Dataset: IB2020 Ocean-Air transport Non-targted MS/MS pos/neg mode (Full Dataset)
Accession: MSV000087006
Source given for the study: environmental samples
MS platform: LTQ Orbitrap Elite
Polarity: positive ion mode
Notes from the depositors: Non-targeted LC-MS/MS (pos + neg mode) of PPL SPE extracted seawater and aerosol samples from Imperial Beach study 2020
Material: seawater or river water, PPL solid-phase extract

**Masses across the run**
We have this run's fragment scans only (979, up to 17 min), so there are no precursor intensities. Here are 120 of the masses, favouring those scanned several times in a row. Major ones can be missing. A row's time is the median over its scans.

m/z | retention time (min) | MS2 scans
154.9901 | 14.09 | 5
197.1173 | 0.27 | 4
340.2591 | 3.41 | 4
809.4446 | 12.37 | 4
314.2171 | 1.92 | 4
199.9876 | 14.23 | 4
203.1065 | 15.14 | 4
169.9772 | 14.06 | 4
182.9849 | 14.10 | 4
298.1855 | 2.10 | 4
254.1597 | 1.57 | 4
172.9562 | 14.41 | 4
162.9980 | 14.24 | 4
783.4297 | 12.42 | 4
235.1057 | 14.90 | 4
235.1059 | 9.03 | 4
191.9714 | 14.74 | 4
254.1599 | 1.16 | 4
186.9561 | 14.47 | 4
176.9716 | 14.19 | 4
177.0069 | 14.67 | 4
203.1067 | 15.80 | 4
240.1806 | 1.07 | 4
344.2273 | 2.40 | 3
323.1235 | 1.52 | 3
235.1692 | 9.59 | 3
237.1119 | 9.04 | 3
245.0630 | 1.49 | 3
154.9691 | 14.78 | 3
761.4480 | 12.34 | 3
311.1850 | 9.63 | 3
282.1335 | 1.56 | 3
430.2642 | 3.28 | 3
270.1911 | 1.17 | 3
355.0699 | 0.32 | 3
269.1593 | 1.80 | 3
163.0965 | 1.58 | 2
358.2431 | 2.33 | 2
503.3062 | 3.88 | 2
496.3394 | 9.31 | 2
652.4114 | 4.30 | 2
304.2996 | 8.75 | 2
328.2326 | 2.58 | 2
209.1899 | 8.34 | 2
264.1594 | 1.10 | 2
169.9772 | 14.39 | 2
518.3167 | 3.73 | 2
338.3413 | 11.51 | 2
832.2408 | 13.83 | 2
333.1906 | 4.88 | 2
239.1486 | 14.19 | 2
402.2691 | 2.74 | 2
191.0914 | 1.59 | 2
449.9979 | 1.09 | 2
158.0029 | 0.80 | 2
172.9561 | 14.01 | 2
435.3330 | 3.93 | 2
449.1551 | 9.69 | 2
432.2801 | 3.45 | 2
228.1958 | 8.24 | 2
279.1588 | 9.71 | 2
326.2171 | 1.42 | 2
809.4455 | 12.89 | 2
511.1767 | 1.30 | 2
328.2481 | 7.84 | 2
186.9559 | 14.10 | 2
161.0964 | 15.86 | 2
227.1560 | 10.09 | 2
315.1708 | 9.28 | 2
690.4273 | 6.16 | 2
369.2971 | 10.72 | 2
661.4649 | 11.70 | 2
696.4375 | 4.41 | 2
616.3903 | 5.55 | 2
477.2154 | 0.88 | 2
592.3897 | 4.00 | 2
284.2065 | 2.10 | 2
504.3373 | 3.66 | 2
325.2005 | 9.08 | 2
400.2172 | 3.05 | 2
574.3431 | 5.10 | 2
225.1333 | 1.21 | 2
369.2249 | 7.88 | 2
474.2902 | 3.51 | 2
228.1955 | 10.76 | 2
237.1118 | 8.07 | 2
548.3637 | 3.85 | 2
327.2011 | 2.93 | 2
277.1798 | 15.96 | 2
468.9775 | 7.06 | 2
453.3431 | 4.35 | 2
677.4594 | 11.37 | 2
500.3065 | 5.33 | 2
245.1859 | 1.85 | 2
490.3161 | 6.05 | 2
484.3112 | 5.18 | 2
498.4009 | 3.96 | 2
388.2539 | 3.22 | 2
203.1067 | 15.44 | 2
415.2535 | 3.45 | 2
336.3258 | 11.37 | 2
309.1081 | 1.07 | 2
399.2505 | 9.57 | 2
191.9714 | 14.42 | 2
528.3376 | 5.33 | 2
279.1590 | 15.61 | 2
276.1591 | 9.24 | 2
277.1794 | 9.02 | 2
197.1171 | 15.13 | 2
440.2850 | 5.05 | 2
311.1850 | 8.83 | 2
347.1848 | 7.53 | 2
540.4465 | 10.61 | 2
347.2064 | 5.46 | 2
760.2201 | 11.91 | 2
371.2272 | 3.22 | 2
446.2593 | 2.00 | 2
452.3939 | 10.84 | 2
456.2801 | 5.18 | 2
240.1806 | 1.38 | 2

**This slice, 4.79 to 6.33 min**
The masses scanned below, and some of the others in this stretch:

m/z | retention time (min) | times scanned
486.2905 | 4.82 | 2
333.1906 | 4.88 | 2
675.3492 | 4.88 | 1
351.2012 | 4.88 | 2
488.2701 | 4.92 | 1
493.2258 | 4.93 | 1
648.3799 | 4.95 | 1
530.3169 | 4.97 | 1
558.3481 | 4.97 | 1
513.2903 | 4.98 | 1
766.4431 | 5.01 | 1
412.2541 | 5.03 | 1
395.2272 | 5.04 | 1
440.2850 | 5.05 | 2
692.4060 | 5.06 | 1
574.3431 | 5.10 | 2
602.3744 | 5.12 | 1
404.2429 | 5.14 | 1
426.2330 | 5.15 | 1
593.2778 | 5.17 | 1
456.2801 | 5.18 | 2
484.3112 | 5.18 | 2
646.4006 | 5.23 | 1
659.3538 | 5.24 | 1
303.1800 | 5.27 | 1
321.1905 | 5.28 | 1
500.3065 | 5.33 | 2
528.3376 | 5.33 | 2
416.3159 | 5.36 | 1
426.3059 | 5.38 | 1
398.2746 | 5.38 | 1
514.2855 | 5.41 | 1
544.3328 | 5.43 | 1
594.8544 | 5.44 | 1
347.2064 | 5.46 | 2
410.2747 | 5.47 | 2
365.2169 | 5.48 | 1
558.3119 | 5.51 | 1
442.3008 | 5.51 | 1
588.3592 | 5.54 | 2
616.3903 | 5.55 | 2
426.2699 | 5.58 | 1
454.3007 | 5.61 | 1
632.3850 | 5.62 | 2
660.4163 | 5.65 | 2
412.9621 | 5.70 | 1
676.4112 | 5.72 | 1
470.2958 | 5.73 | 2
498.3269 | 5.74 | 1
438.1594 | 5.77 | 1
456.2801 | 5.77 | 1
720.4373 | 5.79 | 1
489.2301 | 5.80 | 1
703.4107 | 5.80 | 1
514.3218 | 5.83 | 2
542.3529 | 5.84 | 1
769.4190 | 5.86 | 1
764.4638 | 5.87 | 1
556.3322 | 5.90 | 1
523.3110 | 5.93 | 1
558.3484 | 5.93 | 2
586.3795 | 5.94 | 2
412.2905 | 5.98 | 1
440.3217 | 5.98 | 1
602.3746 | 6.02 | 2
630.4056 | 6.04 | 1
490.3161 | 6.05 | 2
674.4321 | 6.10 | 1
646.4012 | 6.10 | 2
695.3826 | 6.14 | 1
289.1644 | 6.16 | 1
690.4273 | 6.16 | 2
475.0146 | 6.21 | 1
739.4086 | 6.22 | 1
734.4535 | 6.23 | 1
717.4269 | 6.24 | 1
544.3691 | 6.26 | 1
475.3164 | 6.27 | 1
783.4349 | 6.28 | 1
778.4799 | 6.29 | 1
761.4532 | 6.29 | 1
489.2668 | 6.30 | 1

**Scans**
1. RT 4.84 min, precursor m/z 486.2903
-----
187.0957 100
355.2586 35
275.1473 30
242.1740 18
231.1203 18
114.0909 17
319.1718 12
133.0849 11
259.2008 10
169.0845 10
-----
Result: Likely formula C21H40O11 ([M+NH4]+, ion C21H44NO11+). This scan alone may not settle the call. Estimated probability 0.88.
Structure candidates for C21H40O11 [M+NH4]+, most likely first: O=C(O)CCCCCC(=O)OCCOCCOCCOCCOCCOCCOCCO (in silico) (0.13); other (0.87)

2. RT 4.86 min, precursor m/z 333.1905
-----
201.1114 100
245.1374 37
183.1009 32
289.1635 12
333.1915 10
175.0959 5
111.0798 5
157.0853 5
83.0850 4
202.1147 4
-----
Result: Likely formula C16H28O7 ([M+H]+, ion C16H29O7+). Estimated probability 0.79.
Structure candidates for C16H28O7 [M+H]+, most likely first: O=C1CCCCCCC(=O)OCCOCCOCCOCCO1 (in silico) (0.19); other (0.81)

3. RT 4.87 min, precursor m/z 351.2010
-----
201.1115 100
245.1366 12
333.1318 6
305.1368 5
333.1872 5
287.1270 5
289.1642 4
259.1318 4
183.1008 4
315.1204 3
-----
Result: Tentatively O=C(O)CCCCCCC(=O)OCCOCCOCCOCCO or a related isomer (C16H30O8, [M+H]+). Estimated probability 0.51.
Structure candidates for C16H30O8 [M+H]+, most likely first: O=C(O)CCCCCCC(=O)OCCOCCOCCOCCO (0.15); other (0.85)

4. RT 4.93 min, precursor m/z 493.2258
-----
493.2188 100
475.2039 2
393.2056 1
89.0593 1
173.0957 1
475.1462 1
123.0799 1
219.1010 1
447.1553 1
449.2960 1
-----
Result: Fragments with one fitting formula: 123.0799 C8H11O+, 89.0593 C4H9O2+. Formula: undetermined. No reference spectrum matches.

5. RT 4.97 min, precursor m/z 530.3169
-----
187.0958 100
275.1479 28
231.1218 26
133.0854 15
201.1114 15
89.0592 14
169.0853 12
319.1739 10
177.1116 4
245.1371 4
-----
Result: Likely formula C23H44O12 ([M+NH4]+, ion C23H48NO12+). Estimated probability 0.97.
Structure candidates for C23H44O12 [M+NH4]+, most likely first: O=C(O)CCCCCC(=O)OCCOCCOCCOCCOCCOCCOCCOCCO (in silico) (0.16); other (0.84)

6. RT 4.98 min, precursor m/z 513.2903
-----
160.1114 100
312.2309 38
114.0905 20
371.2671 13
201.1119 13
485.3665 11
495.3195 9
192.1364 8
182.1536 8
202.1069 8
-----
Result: Composition C23H45O12+; not identified further. Another ion of the same compound would help confirm this.

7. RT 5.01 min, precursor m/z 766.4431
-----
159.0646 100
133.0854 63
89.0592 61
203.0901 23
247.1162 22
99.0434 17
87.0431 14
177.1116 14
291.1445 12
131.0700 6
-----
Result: Fragments with one fitting formula: 159.0646 C7H11O4+, 133.0854 C6H13O3+, 131.0700 C6H11O3+, 99.0434 C5H7O2+, 89.0592 C4H9O2+. Formula: undetermined. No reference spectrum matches.

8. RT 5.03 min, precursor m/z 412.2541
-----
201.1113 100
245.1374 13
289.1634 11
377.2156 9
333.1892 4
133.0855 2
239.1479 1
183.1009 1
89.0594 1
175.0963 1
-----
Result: Assigned product ions: 377.2156 C18H33O8+, 201.1113 C10H17O4+. Likely formula C18H34O9 ([M+NH4]+, ion C18H38NO9+). Estimated probability 0.93.
Structure candidates for C18H34O9 [M+NH4]+, most likely first: O=C(O)CCCCCCC(=O)OCCOCCOCCOCCOCCO (in silico) (0.20); other (0.80)

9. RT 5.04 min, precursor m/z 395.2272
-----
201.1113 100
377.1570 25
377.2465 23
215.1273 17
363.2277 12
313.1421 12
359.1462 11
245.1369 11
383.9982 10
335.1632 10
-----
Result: Composition C18H35O9+; not identified further. Another ion of the same compound would help confirm this. Estimated probability 0.94.

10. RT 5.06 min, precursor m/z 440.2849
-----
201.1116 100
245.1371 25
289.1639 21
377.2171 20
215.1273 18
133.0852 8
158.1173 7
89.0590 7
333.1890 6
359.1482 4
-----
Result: Assigned ions: 215.1273 C11H19O4+, 201.1116 C10H17O4+, 133.0852 C6H13O3+. Ion formula probably C20H42NO9+. Estimated probability 0.72.
Structure candidates for C20H38O9 [M+NH4]+, most likely first: CCOCCOCCOCCOCCOCCOC(=O)CCCCCCC(=O)O (in silico) (0.12); CCOCCOCCOC(=O)CCCCCCC(=O)OCCOCCOCCO (in silico) (0.05); other (0.83)

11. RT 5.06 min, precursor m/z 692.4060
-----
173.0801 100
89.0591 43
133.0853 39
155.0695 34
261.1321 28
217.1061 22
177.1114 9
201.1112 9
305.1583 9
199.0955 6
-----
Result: Tentatively O=C(O)CCCCC(=O)OCCOCCOCCOCCOCCOCCOCCOCCOCCOCCOCCOCCO or a related isomer (C30H58O16, [M+NH4]+). Estimated probability 0.51.
Structure candidates for C30H58O16 [M+NH4]+, most likely first: O=C(O)CCCCC(=O)OCCOCCOCCOCCOCCOCCOCCOCCOCCOCCOCCOCCO (0.37); other (0.63)

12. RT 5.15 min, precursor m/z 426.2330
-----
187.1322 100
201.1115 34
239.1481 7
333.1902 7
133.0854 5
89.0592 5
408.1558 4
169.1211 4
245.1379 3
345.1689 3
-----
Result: Formula candidates: C18H36NO10+, score 0.83. If right, neutral C18H32O10, [M+NH4]+. Assuming C18H36NO10+: fragment formulas: 201.1115 C10H17O4+, 187.1322 C10H19O3+. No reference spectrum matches.

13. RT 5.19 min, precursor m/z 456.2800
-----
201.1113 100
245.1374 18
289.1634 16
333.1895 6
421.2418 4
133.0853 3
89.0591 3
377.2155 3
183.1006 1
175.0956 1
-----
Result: Likely formula C20H38O10 ([M+NH4]+, ion C20H42NO10+). Estimated probability 0.99.
Structure candidates for C20H38O10 [M+NH4]+, most likely first: O=C(O)CCCCCCC(=O)OCCOCCOCCOCCOCCOCCO (in silico) (0.18); other (0.82)

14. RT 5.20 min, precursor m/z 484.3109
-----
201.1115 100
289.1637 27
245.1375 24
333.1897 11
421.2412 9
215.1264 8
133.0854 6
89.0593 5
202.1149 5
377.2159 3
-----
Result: Ion formula probably C22H46NO10+. Estimated probability 0.65.

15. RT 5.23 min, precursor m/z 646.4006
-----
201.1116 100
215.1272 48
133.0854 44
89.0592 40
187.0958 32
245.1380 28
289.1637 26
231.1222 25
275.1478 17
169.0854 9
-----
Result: Ion formula probably C29H60NO14+. Another ion of the same compound would help confirm this. Estimated probability 0.59.

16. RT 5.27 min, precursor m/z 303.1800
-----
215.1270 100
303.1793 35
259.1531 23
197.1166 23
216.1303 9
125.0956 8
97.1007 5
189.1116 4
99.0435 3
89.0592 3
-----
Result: Likely formula C15H26O6 ([M+H]+, ion C15H27O6+). Estimated probability 0.90.
Structure candidates for C15H26O6 [M+H]+, most likely first: O=C1CCCCCCCC(=O)OCCOCCOCCO1 (in silico) (0.17); other (0.83)

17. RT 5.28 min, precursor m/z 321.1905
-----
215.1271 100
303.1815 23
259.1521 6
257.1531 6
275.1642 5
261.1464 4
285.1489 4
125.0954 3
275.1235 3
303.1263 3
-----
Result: Ion formula probably C15H29O7+. Estimated probability 0.51.

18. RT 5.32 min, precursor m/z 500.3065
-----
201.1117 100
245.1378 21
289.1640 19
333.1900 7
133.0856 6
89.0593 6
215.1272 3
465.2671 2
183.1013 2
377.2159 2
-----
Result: Assigned ions: 245.1378 C12H21O5+, 201.1117 C10H17O4+, 133.0856 C6H13O3+, 89.0593 C4H9O2+. Likely formula C22H42O11 ([M+NH4]+, ion C22H46NO11+). Estimated probability 0.88.

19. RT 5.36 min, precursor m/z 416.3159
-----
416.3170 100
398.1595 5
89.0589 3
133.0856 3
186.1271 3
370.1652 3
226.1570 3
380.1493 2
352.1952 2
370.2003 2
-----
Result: Fragments with one fitting formula: 133.0856 C6H13O3+, 89.0589 C4H9O2+. Formula: undetermined. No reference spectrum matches.

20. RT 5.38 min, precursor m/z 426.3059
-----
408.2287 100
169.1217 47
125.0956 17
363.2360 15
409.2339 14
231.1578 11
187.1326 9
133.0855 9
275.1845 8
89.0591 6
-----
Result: Ion formula probably C20H44NO8+. This scan alone may not settle the call. Some main peaks are unassigned, so the spectrum may be mixed.

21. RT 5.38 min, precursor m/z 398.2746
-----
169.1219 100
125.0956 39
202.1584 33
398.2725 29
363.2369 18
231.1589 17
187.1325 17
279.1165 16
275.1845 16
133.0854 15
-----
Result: Composition C18H40NO8+; not identified further. Estimated probability 1.00.

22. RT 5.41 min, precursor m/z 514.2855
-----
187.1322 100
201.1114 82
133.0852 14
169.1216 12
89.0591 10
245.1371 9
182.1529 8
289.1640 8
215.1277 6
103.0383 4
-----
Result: Assigned ions: 201.1114 C10H17O4+, 187.1322 C10H19O3+, 133.0852 C6H13O3+. Likely formula C22H40O12 ([M+NH4]+, ion C22H44NO12+). Estimated probability 0.92.

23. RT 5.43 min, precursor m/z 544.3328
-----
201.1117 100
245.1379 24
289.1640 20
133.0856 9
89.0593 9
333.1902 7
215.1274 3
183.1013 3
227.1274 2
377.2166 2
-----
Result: Peaks explained: 245.1379 C12H21O5+, 201.1117 C10H17O4+. Tentatively O=C(CCCCCCC(=O)OCCOCCOCCOCCO)OCCOCCOCCOCCO (C24H46O12, [M+NH4]+). Estimated probability 0.61. Class: Fatty Acyls.
Structure candidates for C24H46O12 [M+NH4]+, most likely first: O=C(CCCCCCC(=O)OCCOCCOCCOCCO)OCCOCCOCCOCCO (0.61); other (0.39)

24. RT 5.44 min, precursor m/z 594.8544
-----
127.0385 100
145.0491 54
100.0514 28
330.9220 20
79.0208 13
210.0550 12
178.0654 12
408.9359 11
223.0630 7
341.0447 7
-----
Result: Fragments with one fitting formula: 145.0491 C6H9O4+, 127.0385 C6H7O3+. Formula: undetermined. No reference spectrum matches.

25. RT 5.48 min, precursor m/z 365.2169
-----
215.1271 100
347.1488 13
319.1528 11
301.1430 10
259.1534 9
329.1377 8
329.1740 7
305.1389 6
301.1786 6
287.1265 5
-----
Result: Likely formula C17H32O8 ([M+H]+, ion C17H33O8+). Estimated probability 0.93.
Structure candidates for C17H32O8 [M+H]+, most likely first: bis[2-(2-hydroxyethoxy)ethyl] nonanedioate, O=C(CCCCCCCC(=O)OCCOCCO)OCCOCCO (0.15); O=C(O)CCCCCCCC(=O)OCCOCCOCCOCCO (in silico) (0.07); other (0.78)

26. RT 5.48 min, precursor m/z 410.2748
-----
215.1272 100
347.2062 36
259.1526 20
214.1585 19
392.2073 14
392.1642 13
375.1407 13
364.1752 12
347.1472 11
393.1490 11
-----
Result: Ion formula probably C19H40NO8+. This scan alone may not settle the call.

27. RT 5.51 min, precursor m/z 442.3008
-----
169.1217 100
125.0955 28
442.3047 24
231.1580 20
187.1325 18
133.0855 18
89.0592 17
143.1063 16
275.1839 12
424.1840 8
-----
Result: Assigned product ions: 231.1580 C12H23O4+, 187.1325 C10H19O3+, 169.1217 C10H17O2+, 125.0955 C8H13O+. Likely formula C20H40O9 ([M+NH4]+, ion C20H44NO9+). Estimated probability 0.95.

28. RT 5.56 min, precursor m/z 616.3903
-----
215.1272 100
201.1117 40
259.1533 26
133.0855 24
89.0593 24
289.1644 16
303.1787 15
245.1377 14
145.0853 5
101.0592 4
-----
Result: Ion formula probably C28H58NO13+. The call may need more than this one scan. Estimated probability 0.51.

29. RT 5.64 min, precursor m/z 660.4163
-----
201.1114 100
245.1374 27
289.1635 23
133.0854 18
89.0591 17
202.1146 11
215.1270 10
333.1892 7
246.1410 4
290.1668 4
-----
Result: Likely formula C30H58O14 ([M+NH4]+, ion C30H62NO14+). Estimated probability 0.96.

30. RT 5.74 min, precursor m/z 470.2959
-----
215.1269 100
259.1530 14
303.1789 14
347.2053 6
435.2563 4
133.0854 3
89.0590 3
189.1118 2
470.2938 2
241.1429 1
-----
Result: Likely formula C21H40O10 ([M+NH4]+, ion C21H44NO10+). Estimated probability 0.98.
Structure candidates for C21H40O10 [M+NH4]+, most likely first: O=C(O)CCCCCCCC(=O)OCCOCCOCCOCCOCCOCCO (in silico) (0.21); other (0.79)

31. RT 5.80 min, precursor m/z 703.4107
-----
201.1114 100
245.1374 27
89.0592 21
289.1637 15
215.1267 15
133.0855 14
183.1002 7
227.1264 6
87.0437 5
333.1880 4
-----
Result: Fragments: 245.1374 C12H21O5+, 201.1114 C10H17O4+, 89.0592 C4H9O2+. Composition C32H63O16+; not identified further. Estimated probability 0.93.

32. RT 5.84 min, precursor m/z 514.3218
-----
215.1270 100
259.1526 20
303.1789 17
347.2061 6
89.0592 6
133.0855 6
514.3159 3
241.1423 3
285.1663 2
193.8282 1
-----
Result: Likely formula C23H44O11 ([M+NH4]+, ion C23H48NO11+). Estimated probability 0.88.
Structure candidates for C23H44O11 [M+NH4]+, most likely first: O=C(O)CCCCCCCC(=O)OCCOCCOCCOCCOCCOCCOCCO (in silico) (0.15); O=C(CCCCCCCC(=O)OCCOCCOCCOCCO)OCCOCCOCCO (in silico) (0.07); other (0.78)

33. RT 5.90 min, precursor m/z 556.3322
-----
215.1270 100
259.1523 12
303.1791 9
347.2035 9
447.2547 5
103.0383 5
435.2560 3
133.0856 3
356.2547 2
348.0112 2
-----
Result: Formula candidates: C25H50NO12+, score 0.81. If right, neutral C25H46O12, [M+NH4]+. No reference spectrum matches.

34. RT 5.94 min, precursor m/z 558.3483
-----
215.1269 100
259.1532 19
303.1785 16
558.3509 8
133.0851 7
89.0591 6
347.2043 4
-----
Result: Likely formula C25H48O12 ([M+NH4]+, ion C25H52NO12+). Estimated probability 0.98.
Structure candidates for C25H48O12 [M+NH4]+, most likely first: O=C(O)CCCCCCCC(=O)OCCOCCOCCOCCOCCOCCOCCOCCO (in silico) (0.13); O=C(CCCCCCCC(=O)OCCOCCOCCOCCO)OCCOCCOCCOCCO (in silico) (0.09); other (0.78)

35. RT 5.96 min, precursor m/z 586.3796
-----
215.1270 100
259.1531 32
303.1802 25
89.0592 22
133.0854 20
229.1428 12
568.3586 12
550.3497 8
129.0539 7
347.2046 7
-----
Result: Likely formula C27H52O12 ([M+NH4]+, ion C27H56NO12+). Estimated probability 0.93.

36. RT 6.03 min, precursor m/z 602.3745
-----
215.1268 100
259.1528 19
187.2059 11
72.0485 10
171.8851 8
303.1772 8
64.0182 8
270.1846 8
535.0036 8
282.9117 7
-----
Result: Likely formula C27H52O13 ([M+NH4]+, ion C27H56NO13+). This scan alone may not settle the call. Estimated probability 0.92.
Structure candidates for C27H52O13 [M+NH4]+, most likely first: O=C(O)CCCCCCCC(=O)OCCOCCOCCOCCOCCOCCOCCOCCOCCO (in silico) (0.13); O=C(CCCCCCCC(=O)OCCOCCOCCOCCOCCO)OCCOCCOCCOCCO (in silico) (0.06); other (0.81)

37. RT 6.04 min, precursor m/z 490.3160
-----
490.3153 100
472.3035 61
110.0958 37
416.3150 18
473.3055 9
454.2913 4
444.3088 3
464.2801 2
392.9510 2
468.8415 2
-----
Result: Fragment formulas: 472.3035 C28H42NO5+, 444.3088 C27H42NO4+, 416.3150 C26H42NO3+, 110.0958 C7H12N+. Composition C28H44NO6+; not identified further. Estimated probability 0.99.
Structure candidates for C28H43NO6 [M+H]+, most likely first: Borrelidin, CC1CC(C)CC(C)C(O)C(C#N)=CC=CCC(C2CCCC2C(=O)O)OC(=O)CC(O)C(C)C1 (0.18); other (0.82)

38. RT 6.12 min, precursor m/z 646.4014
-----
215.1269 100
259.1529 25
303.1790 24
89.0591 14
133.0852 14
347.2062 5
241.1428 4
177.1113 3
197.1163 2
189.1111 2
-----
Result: Likely formula C29H56O14 ([M+NH4]+, ion C29H60NO14+). Estimated probability 0.99.
Structure candidates for C29H56O14 [M+NH4]+, most likely first: O=C(O)CCCCCCCC(=O)OCCOCCOCCOCCOCCOCCOCCOCCOCCOCCO (in silico) (0.16); other (0.84)

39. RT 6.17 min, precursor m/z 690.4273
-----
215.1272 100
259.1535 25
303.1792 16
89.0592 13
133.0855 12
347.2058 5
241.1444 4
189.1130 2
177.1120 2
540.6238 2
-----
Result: Fragment formulas: 259.1535 C13H23O5+, 215.1272 C11H19O4+. Likely formula C31H60O15 ([M+NH4]+, ion C31H64NO15+). Estimated probability 0.99.
Structure candidates for C31H60O15 [M+NH4]+, most likely first: O=C(O)CCCCCCCC(=O)OCCOCCOCCOCCOCCOCCOCCOCCOCCOCCOCCO (in silico) (0.20); other (0.80)

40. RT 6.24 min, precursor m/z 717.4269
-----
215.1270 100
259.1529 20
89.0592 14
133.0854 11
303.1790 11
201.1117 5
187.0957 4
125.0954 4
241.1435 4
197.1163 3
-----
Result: Composition C33H65O16+; not identified further. Estimated probability 0.96.

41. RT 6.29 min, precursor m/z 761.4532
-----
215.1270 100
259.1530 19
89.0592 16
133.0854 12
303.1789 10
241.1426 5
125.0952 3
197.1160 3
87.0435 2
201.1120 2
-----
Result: Peaks explained: 259.1530 C13H23O5+, 215.1270 C11H19O4+, 133.0854 C6H13O3+, 89.0592 C4H9O2+. Composition C35H69O17+; not identified further. Estimated probability 0.94.

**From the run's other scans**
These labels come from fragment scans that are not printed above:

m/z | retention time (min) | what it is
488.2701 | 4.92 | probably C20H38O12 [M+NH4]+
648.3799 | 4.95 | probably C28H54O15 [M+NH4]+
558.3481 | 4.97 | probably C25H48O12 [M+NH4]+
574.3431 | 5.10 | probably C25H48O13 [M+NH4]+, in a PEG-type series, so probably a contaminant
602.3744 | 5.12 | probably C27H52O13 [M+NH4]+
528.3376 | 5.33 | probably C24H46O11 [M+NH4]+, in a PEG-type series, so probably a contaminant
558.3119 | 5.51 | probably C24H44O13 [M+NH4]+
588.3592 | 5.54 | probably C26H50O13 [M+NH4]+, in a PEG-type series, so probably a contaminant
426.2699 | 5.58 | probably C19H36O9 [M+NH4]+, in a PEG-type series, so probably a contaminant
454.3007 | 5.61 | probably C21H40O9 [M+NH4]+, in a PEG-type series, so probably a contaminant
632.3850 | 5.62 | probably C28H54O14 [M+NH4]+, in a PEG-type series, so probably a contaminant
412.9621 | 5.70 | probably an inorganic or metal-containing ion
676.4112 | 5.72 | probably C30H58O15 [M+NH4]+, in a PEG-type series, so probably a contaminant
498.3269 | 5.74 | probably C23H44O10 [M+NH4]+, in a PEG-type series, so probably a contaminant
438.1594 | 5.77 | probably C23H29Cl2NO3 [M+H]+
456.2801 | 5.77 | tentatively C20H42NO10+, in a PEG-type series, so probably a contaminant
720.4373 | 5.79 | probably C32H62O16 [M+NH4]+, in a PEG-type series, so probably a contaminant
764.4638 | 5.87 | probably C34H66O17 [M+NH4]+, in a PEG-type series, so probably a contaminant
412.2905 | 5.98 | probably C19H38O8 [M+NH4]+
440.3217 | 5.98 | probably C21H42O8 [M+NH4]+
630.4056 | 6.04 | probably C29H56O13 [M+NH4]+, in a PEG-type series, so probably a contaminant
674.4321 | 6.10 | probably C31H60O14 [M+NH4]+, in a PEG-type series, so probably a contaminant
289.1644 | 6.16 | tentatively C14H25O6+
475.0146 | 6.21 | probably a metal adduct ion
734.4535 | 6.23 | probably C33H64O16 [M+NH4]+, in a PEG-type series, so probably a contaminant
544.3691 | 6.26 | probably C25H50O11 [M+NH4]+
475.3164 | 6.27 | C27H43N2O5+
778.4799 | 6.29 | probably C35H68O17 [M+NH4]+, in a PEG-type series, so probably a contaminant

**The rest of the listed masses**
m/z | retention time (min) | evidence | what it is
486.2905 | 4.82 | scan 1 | probably C21H40O11 [M+NH4]+, in a PEG-type series, so probably a contaminant
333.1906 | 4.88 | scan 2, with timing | probably [M+H-H2O]+ of the molecule that gives 351.2012 (tentatively O=C(O)CCCCCCC(=O)OCCOCCOCCOCCO or an isomer), usually a lab contaminant
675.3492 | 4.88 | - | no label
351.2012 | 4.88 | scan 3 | tentatively O=C(O)CCCCCCC(=O)OCCOCCOCCOCCO or an isomer, C16H30O8 [M+H]+, usually a lab contaminant
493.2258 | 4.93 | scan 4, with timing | probably [M+Na]+ of the molecule that gives 488.2701 (C20H38O12)
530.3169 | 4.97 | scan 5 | probably C23H44O12 [M+NH4]+, in a PEG-type series, so probably a contaminant
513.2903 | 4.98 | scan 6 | probably C23H45O12+
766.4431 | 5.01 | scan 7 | no label
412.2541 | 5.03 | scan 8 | probably C18H34O9 [M+NH4]+, in a PEG-type series, so probably a contaminant
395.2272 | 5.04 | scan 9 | probably C18H35O9+
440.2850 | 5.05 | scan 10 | tentatively C20H42NO9+, in a PEG-type series, so probably a contaminant
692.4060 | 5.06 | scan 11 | tentatively O=C(O)CCCCC(=O)OCCOCCOCCOCCOCCOCCOCCOCCOCCOCCOCCOCCO or an isomer, C30H58O16 [M+NH4]+, usually a lab contaminant
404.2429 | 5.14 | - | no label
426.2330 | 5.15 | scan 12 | no label
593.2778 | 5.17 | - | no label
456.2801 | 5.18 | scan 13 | probably C20H38O10 [M+NH4]+, in a PEG-type series, so probably a contaminant
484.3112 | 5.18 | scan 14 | tentatively C22H46NO10+, in a PEG-type series, so probably a contaminant
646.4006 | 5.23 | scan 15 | tentatively C29H60NO14+
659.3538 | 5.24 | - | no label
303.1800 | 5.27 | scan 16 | probably C15H26O6 [M+H]+
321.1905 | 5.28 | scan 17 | tentatively C15H29O7+
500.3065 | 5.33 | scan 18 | probably C22H42O11 [M+NH4]+, in a PEG-type series, so probably a contaminant
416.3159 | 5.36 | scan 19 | no label
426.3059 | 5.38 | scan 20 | tentatively C20H44NO8+ (the spectrum may be mixed)
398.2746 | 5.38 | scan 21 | C18H40NO8+
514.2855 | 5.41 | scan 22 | probably C22H40O12 [M+NH4]+
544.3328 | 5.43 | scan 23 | tentatively O=C(CCCCCCC(=O)OCCOCCOCCOCCO)OCCOCCOCCOCCO, C24H46O12 [M+NH4]+, usually a lab contaminant
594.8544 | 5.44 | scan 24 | no label
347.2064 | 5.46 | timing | probably [M+H-H2O]+ of the molecule that gives 365.2169 (C17H32O8)
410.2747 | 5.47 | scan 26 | tentatively C19H40NO8+, in a PEG-type series, so probably a contaminant
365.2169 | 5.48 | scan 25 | probably C17H32O8 [M+H]+
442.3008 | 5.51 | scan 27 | probably C20H40O9 [M+NH4]+
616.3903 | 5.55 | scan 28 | tentatively C28H58NO13+, in a PEG-type series, so probably a contaminant
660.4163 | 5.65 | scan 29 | probably C30H58O14 [M+NH4]+, in a PEG-type series, so probably a contaminant
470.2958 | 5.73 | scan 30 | probably C21H40O10 [M+NH4]+, in a PEG-type series, so probably a contaminant
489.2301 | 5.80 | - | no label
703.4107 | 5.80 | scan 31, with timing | probably [M+H]+ of the molecule that gives 720.4373 (C32H62O16), in a PEG-type series, so probably a contaminant
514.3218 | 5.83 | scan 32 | probably C23H44O11 [M+NH4]+, in a PEG-type series, so probably a contaminant
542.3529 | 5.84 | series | probably a PEG-type polymer or detergent, one of a series with steps of C2H4O
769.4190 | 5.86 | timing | probably [M+Na]+ of the molecule that gives 764.4638 (C34H66O17), in a PEG-type series, so probably a contaminant
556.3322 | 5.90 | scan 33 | no label
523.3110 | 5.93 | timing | probably [M+H-H2O]+ of the molecule that gives 558.3484 (C25H48O12), in a PEG-type series, so probably a contaminant
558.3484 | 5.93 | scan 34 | probably C25H48O12 [M+NH4]+, in a PEG-type series, so probably a contaminant
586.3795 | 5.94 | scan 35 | probably C27H52O12 [M+NH4]+, in a PEG-type series, so probably a contaminant
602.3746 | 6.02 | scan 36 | probably C27H52O13 [M+NH4]+, in a PEG-type series, so probably a contaminant
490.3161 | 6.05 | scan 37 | C28H44NO6+
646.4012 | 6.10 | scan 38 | probably C29H56O14 [M+NH4]+, in a PEG-type series, so probably a contaminant
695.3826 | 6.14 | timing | probably [M+Na]+ of the molecule that gives 690.4273 (C31H60O15), in a PEG-type series, so probably a contaminant
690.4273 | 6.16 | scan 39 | probably C31H60O15 [M+NH4]+, in a PEG-type series, so probably a contaminant
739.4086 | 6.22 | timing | probably [M+Na]+ of the molecule that gives 734.4535 (C33H64O16), in a PEG-type series, so probably a contaminant
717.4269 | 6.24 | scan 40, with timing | probably [M+H]+ of the molecule that gives 734.4535 (C33H64O16), in a PEG-type series, so probably a contaminant
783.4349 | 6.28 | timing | probably [M+Na]+ of the molecule that gives 778.4799 (C35H68O17), in a PEG-type series, so probably a contaminant
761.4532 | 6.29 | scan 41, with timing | probably [M+H]+ of the molecule that gives 778.4799 (C35H68O17), in a PEG-type series, so probably a contaminant
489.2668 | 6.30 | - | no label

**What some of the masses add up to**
- At 4.88 min, 2 masses probably come from one molecule, tentatively O=C(O)CCCCCCC(=O)OCCOCCOCCOCCO or an isomer (C16H30O8), usually a lab contaminant: 351.2012 [M+H]+ and 333.1906 [M+H-H2O]+.
- At 4.92 min, 2 masses probably come from one molecule, C20H38O12: 488.2701 [M+NH4]+ and 493.2258 [M+Na]+.
- At 5.48 min, 2 masses probably come from one molecule, C17H32O8: 365.2169 [M+H]+ and 347.2064 [M+H-H2O]+.
- At 5.79 min, 2 masses probably come from one molecule, C32H62O16, in a PEG-type series, so probably a contaminant: 720.4373 [M+NH4]+ and 703.4107 [M+H]+.
- At 5.87 min, 2 masses probably come from one molecule, C34H66O17, in a PEG-type series, so probably a contaminant: 764.4638 [M+NH4]+ and 769.4190 [M+Na]+.
- At 5.93 min, 2 masses probably come from one molecule, C25H48O12, in a PEG-type series, so probably a contaminant: 558.3484 [M+NH4]+ and 523.3110 [M+H-H2O]+.
- At 6.16 min, 2 masses probably come from one molecule, C31H60O15, in a PEG-type series, so probably a contaminant: 690.4273 [M+NH4]+ and 695.3826 [M+Na]+.
- At 6.23 min, 3 masses probably come from one molecule, C33H64O16, in a PEG-type series, so probably a contaminant: 734.4535 [M+NH4]+, 717.4269 [M+H]+ and 739.4086 [M+Na]+.
- At 6.29 min, 3 masses probably come from one molecule, C35H68O17, in a PEG-type series, so probably a contaminant: 778.4799 [M+NH4]+, 761.4532 [M+H]+ and 783.4349 [M+Na]+.